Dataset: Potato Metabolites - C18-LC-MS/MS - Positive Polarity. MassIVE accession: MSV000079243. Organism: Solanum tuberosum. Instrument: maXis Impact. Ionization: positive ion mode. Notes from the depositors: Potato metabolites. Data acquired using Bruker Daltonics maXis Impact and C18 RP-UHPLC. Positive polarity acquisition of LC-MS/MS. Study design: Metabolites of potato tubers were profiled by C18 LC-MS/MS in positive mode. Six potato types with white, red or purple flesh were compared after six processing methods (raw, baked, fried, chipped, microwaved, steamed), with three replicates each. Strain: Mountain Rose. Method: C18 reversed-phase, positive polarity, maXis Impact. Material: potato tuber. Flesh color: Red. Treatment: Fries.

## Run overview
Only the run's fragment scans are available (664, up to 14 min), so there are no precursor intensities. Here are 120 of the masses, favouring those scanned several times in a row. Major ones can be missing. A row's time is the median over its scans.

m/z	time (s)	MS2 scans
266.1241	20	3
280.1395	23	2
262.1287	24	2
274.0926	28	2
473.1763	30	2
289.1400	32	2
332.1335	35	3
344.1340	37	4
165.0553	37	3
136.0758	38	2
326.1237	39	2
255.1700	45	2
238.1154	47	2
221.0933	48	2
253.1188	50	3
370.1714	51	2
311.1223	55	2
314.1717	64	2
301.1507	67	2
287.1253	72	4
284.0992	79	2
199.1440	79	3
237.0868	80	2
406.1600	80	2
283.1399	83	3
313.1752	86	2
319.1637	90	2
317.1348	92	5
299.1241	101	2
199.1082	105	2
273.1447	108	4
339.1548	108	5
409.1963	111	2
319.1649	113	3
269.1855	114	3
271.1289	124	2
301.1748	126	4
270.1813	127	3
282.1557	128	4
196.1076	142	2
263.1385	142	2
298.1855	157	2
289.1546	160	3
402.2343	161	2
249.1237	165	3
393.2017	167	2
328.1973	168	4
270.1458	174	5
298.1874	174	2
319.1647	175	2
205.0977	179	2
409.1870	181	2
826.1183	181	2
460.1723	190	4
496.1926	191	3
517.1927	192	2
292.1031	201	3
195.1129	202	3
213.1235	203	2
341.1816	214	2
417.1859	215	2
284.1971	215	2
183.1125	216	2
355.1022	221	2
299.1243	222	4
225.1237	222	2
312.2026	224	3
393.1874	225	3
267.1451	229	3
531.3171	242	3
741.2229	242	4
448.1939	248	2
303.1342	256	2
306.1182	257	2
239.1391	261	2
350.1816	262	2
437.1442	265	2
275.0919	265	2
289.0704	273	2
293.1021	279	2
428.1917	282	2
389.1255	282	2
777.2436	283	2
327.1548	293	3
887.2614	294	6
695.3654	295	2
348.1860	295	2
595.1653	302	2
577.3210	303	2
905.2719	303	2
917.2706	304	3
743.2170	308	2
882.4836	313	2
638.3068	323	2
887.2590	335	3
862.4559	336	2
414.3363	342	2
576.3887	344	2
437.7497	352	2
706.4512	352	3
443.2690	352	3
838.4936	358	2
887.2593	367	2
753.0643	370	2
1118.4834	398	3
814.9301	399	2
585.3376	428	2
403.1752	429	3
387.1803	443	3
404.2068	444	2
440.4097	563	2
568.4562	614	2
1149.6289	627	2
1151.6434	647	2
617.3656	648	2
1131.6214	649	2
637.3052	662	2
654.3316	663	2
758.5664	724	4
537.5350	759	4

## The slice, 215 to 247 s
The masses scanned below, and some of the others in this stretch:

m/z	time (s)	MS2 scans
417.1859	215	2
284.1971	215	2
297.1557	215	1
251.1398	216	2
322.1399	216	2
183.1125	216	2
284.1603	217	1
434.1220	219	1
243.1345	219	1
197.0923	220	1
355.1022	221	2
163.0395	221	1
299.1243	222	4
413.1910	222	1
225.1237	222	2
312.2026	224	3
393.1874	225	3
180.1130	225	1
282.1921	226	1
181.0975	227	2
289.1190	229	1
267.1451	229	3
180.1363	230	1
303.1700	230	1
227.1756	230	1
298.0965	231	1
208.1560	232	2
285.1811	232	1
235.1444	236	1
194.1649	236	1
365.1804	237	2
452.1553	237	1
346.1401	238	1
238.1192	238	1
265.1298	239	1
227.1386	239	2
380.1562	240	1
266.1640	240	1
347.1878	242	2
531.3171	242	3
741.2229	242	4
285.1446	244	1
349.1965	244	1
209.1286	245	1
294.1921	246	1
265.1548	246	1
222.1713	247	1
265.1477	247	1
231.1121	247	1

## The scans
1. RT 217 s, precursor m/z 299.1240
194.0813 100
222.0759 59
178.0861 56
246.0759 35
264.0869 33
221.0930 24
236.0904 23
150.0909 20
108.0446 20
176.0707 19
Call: Assigned ions: 222.0759 C11H12NO4+, 194.0813 C10H12NO3+, 178.0861 C10H12NO2+. Ion formula probably C13H19N2O6+. Confidence 0.81.

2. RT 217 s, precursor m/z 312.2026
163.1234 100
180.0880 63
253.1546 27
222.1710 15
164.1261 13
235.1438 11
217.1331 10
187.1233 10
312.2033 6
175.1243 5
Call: Assigned ions: 253.1546 C13H21N2O3+, 222.1710 C11H20N5+, 180.0880 C7H10N5O+, 163.1234 C10H15N2+. Formula only (level 4): C14H25N5O3, [M+H]+.

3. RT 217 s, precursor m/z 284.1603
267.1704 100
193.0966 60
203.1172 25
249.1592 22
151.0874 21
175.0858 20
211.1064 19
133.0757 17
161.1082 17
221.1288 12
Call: Likely calcium adduct ion: CaC10H27N3O2Na+. Confidence 0.51.

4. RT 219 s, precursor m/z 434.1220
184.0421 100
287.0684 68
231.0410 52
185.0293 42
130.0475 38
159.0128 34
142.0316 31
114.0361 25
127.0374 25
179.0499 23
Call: Peaks explained: 287.0684 C11H15N2O5S+, 231.0410 C11H7N2O4+, 185.0293 C4H9O8+, 184.0421 C8H10NO2S+. C16H24N3O9S+; most likely C16H23N3O9S as [M+H]+. No structure assigned. Confidence 0.71. Likely class: Carboxylic acids and derivatives.

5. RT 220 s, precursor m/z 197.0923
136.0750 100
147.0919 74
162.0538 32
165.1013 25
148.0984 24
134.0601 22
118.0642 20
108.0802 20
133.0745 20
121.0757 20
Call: Peaks explained: 162.0538 C9H8NO2+, 136.0750 C8H10NO+, 134.0601 C8H8NO+, 118.0642 C8H8N+. C9H13N2O3+; most likely C9H12N2O3 as [M+H]+. No structure assigned.

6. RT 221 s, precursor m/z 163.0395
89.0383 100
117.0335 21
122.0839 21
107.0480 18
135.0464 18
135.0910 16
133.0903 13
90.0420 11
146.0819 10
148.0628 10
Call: Assigned product ions: 117.0335 C8H5O+, 107.0480 C7H7O+, 89.0383 C7H5+. Ion formula C9H7O3+; adduct and structure open. Confidence 0.99.
Chance of each structure:
- Caffeic acid, O=C(O)C=Cc1ccc(O)c(O)c1 as [M+H-H2O]+ (26%)
- 2-hydroxycyclohepta[b]furan-8-one, O=c1ccccc2cc(O)oc12 as [M+H]+ (8%)
- not listed (66%)

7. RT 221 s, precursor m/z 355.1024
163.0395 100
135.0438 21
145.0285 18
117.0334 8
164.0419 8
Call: [M+H]+, C16H18O9, O=C(C=Cc1ccc(O)c(O)c1)OC1CC(O)(C(=O)O)CC(O)C1O, Chlorogenic Acid [level 2] Alternative with the same formula: Cryptochlorogenic acid (O=C(C=Cc1ccc(O)c(O)c1)OC1C(O)CC(O)(C(=O)O)CC1O). Belongs to Organic oxygen compounds > Organooxygen compounds.

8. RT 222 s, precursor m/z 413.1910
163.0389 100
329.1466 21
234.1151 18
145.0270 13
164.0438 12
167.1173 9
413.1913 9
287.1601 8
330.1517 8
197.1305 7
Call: C19H29N2O8+; most likely C19H28N2O8 as [M+H]+. No structure assigned. Confidence 0.85. Likely class: Cinnamic acids and derivatives. This scan alone may not settle the call.
Chance of each structure for C19H28N2O8 [M+H]+:
- O=C(C=Cc1ccc(O)c(O)c1)NCCCCNCC(=O)C(O)C(O)C(O)CO (in silico) (15%)
- not listed (85%)

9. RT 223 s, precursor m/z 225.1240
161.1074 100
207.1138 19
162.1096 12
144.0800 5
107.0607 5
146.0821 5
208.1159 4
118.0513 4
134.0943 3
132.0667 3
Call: Fragment formulas: 207.1138 C11H15N2O2+, 161.1074 C10H13N2+, 144.0800 C10H10N+, 107.0607 C6H7N2+. C11H17N2O3+; most likely C11H16N2O3 as [M+H]+. No structure assigned. Confidence 0.97.

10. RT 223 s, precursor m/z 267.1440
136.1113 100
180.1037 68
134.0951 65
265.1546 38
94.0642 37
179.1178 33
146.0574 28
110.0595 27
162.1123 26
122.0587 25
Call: C12H19N4O3+; most likely C12H18N4O3 as [M+H]+. No structure assigned. This scan alone may not settle the call. Confidence 0.70.

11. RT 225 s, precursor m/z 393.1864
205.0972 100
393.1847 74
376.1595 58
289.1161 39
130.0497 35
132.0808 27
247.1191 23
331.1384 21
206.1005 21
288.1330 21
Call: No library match. Ranked ion formulas (unconfirmed): C16H29N2O9+ 0.77; C20H29N2O4S+ 0.09. If C16H29N2O9+: peaks explained: 376.1595 C16H26NO9+, 289.1161 C15H17N2O4+, 205.0972 C11H13N2O2+. Mass differences fit NH3 to 376.1595.

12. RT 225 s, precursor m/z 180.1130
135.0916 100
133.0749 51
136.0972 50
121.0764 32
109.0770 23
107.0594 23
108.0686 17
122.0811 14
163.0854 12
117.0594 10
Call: Assigned product ions: 135.0916 C8H11N2+, 133.0749 C8H9N2+, 121.0764 C7H9N2+, 109.0770 C6H9N2+. C9H14N3O+; most likely C9H13N3O as [M+H]+. No structure assigned. Confidence 0.88.

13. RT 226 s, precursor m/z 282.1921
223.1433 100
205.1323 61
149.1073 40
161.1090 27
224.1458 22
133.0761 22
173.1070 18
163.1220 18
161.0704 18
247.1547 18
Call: Assigned product ions: 223.1433 C12H19N2O2+, 205.1323 C12H17N2O+. Ion formula probably C13H24N5O2+. Confidence 0.65.

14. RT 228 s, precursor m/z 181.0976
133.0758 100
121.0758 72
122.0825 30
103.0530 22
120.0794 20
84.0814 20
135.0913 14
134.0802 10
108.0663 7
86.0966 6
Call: Assigned product ions: 135.0913 C8H11N2+, 133.0758 C8H9N2+, 121.0758 C7H9N2+, 120.0794 C8H10N+, 103.0530 C8H7+, 84.0814 C5H10N+. Ion formula probably C9H13N2O2+. Confidence 0.87.

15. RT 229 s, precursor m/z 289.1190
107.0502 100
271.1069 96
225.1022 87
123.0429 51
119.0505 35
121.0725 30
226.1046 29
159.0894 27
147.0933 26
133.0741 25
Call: Assigned product ions: 271.1069 C15H15N2O3+, 225.1022 C14H13N2O+, 123.0429 C7H7O2+. C15H17N2O4+; most likely C15H16N2O4 as [M+H]+. No structure assigned.

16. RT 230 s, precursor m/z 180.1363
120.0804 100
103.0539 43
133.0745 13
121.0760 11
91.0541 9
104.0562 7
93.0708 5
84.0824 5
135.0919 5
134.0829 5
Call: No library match. No formula scored well. Fragments with one fitting formula: 120.0804 C8H10N+, 91.0541 C7H7+. Often a marker: 120.0804 (phenylalanine immonium); isomers are possible.

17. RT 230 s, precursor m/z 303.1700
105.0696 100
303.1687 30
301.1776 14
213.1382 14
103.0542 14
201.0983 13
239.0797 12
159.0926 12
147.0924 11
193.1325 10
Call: Peaks explained: 213.1382 C14H17N2+, 105.0696 C8H9+, 103.0542 C8H7+. Ion formula probably C17H23N2O3+. Confidence 0.61.

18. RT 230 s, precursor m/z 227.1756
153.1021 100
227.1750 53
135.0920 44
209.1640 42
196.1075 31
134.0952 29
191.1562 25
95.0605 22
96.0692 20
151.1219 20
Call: Assigned ions: 209.1640 C12H21N2O+, 153.1021 C8H13N2O+, 151.1219 C9H15N2+, 134.0952 C9H12N+, 95.0605 C5H7N2+. C12H23N2O2+; most likely C12H22N2O2 as [M+H]+. No structure assigned.

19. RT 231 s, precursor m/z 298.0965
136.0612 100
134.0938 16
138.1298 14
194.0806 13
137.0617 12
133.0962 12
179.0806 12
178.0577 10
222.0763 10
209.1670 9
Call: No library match. No formula scored well.

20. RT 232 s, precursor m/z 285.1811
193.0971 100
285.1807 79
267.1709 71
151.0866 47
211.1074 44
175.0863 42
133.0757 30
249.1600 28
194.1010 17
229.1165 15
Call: Fragments: 267.1709 C14H23N2O3+, 151.0866 C8H11N2O+. Ion formula probably C14H25N2O4+. Confidence 0.70.

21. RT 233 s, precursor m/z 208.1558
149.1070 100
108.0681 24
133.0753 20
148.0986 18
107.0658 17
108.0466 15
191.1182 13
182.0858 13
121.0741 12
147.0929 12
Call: C10H18N5+; most likely C10H17N5 as [M+H]+. No structure assigned. This scan alone may not settle the call. Confidence 0.84.

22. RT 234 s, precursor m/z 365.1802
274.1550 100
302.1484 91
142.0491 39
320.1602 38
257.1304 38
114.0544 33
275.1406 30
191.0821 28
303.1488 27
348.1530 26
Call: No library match. No formula scored well. Mass differences fit NH3 to 348.1530. Fragments with one fitting formula: 142.0491 C6H8NO3+, 114.0544 C5H8NO2+.

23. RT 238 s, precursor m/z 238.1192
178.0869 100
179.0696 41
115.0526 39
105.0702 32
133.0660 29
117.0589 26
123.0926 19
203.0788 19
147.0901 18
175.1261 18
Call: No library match. No formula scored well. Fragments with one fitting formula: 123.0926 C7H11N2+, 105.0702 C8H9+.

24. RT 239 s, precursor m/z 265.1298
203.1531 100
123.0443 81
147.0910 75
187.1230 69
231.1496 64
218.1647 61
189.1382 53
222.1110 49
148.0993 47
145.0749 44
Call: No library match. No formula scored well. Fragments with one fitting formula: 147.0910 C9H11N2+.

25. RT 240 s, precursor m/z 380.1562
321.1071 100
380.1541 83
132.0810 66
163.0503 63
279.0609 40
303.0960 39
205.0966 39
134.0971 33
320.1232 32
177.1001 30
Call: C16H22N5O6+; most likely C16H21N5O6 as [M+H]+. No structure assigned. This scan alone may not settle the call. Confidence 0.72.

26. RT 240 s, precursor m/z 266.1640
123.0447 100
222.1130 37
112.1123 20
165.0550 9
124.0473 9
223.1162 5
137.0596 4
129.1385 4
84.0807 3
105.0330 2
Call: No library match. No formula scored well. Fragments with one fitting formula: 112.1123 C7H14N+.

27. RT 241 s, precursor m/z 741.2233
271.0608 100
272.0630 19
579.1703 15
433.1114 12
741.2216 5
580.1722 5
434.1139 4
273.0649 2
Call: Fragment formulas: 579.1703 C27H31O14+, 433.1114 C21H21O10+, 271.0608 C15H11O5+. Ion formula C33H41O19+; adduct and structure open. Confidence 1.00. Likely class: Flavonoids.
Chance of each structure:
- Pelargonidin 3-robinobioside-5-glucoside, CC1OC(OCC2OC(Oc3cc4c(OC5OC(CO)C(O)C(O)C5O)cc(O)cc4[o+]c3-c3ccc(O)cc3)C(O)C(O)C2O)C(O)C(O)C1O as [M]+ (15%)
- CC1OC(OC2C(Oc3cc(O)c4c(=O)cc(-c5ccc(OC6OC(CO)C(O)C(O)C6O)cc5)oc4c3)OC(CO)C(O)C2O)C(O)C(O)C1O as [M+H]+ (6%)
- CC1OC(OCC2OC(Oc3cc4c(O)cc(OC5OC(CO)C(O)C(O)C5O)cc4[o+]c3-c3ccc(O)cc3)C(O)C(O)C2O)C(O)C(O)C1O as [M]+ (3%)
- not listed (76%)

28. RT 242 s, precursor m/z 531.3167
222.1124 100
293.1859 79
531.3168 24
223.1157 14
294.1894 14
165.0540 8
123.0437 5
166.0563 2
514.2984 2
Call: Fragments: 293.1859 C16H25N2O3+, 222.1124 C12H16NO3+, 165.0540 C9H9O3+, 123.0437 C7H7O2+. [M+H]+ of C28H42N4O6, probably Kukoamine A, O=C(CCc1ccc(O)c(O)c1)NCCCNCCCCNCCCNC(=O)CCc1ccc(O)c(O)c1. Confidence 0.78. Likely class: Phenols.
Chance of each structure for C28H42N4O6 [M+H]+:
- Kukoamine A, O=C(CCc1ccc(O)c(O)c1)NCCCNCCCCNCCCNC(=O)CCc1ccc(O)c(O)c1 (78%)
- Kukoamine B, NCCCN(CCCCNCCCNC(=O)CCc1ccc(O)c(O)c1)C(=O)CCc1ccc(O)c(O)c1 (14%)
- not listed (8%)

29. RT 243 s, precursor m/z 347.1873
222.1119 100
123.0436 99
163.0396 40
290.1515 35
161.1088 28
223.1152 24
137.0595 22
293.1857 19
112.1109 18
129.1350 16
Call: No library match. No formula scored well. Fragments with one fitting formula: 112.1109 C7H14N+.

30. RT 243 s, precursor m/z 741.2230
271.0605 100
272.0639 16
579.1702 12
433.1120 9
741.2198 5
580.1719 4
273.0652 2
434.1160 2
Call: Assigned ions: 579.1702 C27H31O14+, 271.0605 C15H11O5+. Ion formula C33H41O19+; adduct and structure open. Confidence 1.00. Likely class: Flavonoids.
Chance of each structure:
- Pelargonidin 3-robinobioside-5-glucoside, CC1OC(OCC2OC(Oc3cc4c(OC5OC(CO)C(O)C(O)C5O)cc(O)cc4[o+]c3-c3ccc(O)cc3)C(O)C(O)C2O)C(O)C(O)C1O as [M]+ (15%)
- CC1OC(OC2C(Oc3cc(O)c4c(=O)cc(-c5ccc(OC6OC(CO)C(O)C(O)C6O)cc5)oc4c3)OC(CO)C(O)C2O)C(O)C(O)C1O as [M+H]+ (6%)
- CC1OC(OCC2OC(Oc3cc4c(O)cc(OC5OC(CO)C(O)C(O)C5O)cc4[o+]c3-c3ccc(O)cc3)C(O)C(O)C2O)C(O)C(O)C1O as [M]+ (3%)
- not listed (76%)

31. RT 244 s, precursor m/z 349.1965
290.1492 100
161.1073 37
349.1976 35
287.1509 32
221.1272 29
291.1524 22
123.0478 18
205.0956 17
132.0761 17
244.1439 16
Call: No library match. No formula scored well.

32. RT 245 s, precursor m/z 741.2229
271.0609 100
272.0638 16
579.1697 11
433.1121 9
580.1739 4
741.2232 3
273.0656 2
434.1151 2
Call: Fragment formulas: 579.1697 C27H31O14+, 433.1121 C21H21O10+, 271.0609 C15H11O5+. Ion formula C33H41O19+; adduct and structure open. Confidence 1.00. Likely class: Flavonoids.
Chance of each structure:
- Pelargonidin 3-robinobioside-5-glucoside, CC1OC(OCC2OC(Oc3cc4c(OC5OC(CO)C(O)C(O)C5O)cc(O)cc4[o+]c3-c3ccc(O)cc3)C(O)C(O)C2O)C(O)C(O)C1O as [M]+ (15%)
- CC1OC(OC2C(Oc3cc(O)c4c(=O)cc(-c5ccc(OC6OC(CO)C(O)C(O)C6O)cc5)oc4c3)OC(CO)C(O)C2O)C(O)C(O)C1O as [M+H]+ (6%)
- CC1OC(OCC2OC(Oc3cc4c(O)cc(OC5OC(CO)C(O)C(O)C5O)cc4[o+]c3-c3ccc(O)cc3)C(O)C(O)C2O)C(O)C(O)C1O as [M]+ (3%)
- not listed (76%)

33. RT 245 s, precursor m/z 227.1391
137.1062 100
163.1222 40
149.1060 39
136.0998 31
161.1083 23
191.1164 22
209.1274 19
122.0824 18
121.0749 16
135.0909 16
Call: Peaks explained: 191.1164 C11H15N2O+, 163.1222 C10H15N2+, 149.1060 C9H13N2+, 137.1062 C8H13N2+. C11H19N2O3+; most likely C11H18N2O3 as [M+H]+. No structure assigned. Confidence 0.99. Likely class: Diazines.

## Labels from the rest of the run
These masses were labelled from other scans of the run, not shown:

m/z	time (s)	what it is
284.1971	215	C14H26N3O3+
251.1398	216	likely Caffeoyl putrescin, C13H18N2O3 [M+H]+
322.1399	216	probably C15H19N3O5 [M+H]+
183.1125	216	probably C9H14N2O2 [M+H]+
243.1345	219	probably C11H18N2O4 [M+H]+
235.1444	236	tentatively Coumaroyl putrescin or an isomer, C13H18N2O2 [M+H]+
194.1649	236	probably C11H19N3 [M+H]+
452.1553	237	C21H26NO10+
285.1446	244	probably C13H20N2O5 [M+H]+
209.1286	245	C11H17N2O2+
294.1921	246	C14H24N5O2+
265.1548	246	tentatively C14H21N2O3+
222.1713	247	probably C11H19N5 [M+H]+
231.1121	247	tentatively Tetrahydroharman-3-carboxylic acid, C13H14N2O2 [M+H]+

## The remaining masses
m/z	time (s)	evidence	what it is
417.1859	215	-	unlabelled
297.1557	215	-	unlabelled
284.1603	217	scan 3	probably a calcium adduct ion
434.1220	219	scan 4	probably C16H23N3O9S [M+H]+
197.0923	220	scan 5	probably C9H12N2O3 [M+H]+
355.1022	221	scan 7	putatively Chlorogenic Acid or an isomer, C16H18O9 [M+H]+
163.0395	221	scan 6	C9H7O3+
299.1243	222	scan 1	tentatively C13H19N2O6+
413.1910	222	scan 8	probably C19H28N2O8 [M+H]+
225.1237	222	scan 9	probably C11H16N2O3 [M+H]+
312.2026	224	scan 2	probably C14H25N5O3 [M+H]+
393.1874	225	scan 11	unlabelled
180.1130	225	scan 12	probably C9H13N3O [M+H]+
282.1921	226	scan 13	tentatively C13H24N5O2+
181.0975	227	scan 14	tentatively C9H13N2O2+
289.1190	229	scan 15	probably C15H16N2O4 [M+H]+
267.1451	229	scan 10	probably C12H18N4O3 [M+H]+
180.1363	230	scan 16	unlabelled
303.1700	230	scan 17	tentatively C17H23N2O3+
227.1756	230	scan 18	probably C12H22N2O2 [M+H]+
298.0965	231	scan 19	unlabelled
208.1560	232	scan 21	probably C10H17N5 [M+H]+
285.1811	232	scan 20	tentatively C14H25N2O4+
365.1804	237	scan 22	unlabelled
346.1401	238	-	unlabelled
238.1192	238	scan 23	unlabelled
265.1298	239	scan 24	unlabelled
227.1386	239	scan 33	probably C11H18N2O3 [M+H]+
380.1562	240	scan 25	probably C16H21N5O6 [M+H]+
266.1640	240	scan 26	unlabelled
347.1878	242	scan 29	unlabelled
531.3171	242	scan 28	likely Kukoamine A, C28H42N4O6 [M+H]+
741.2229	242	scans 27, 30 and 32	C33H41O19+
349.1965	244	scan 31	unlabelled
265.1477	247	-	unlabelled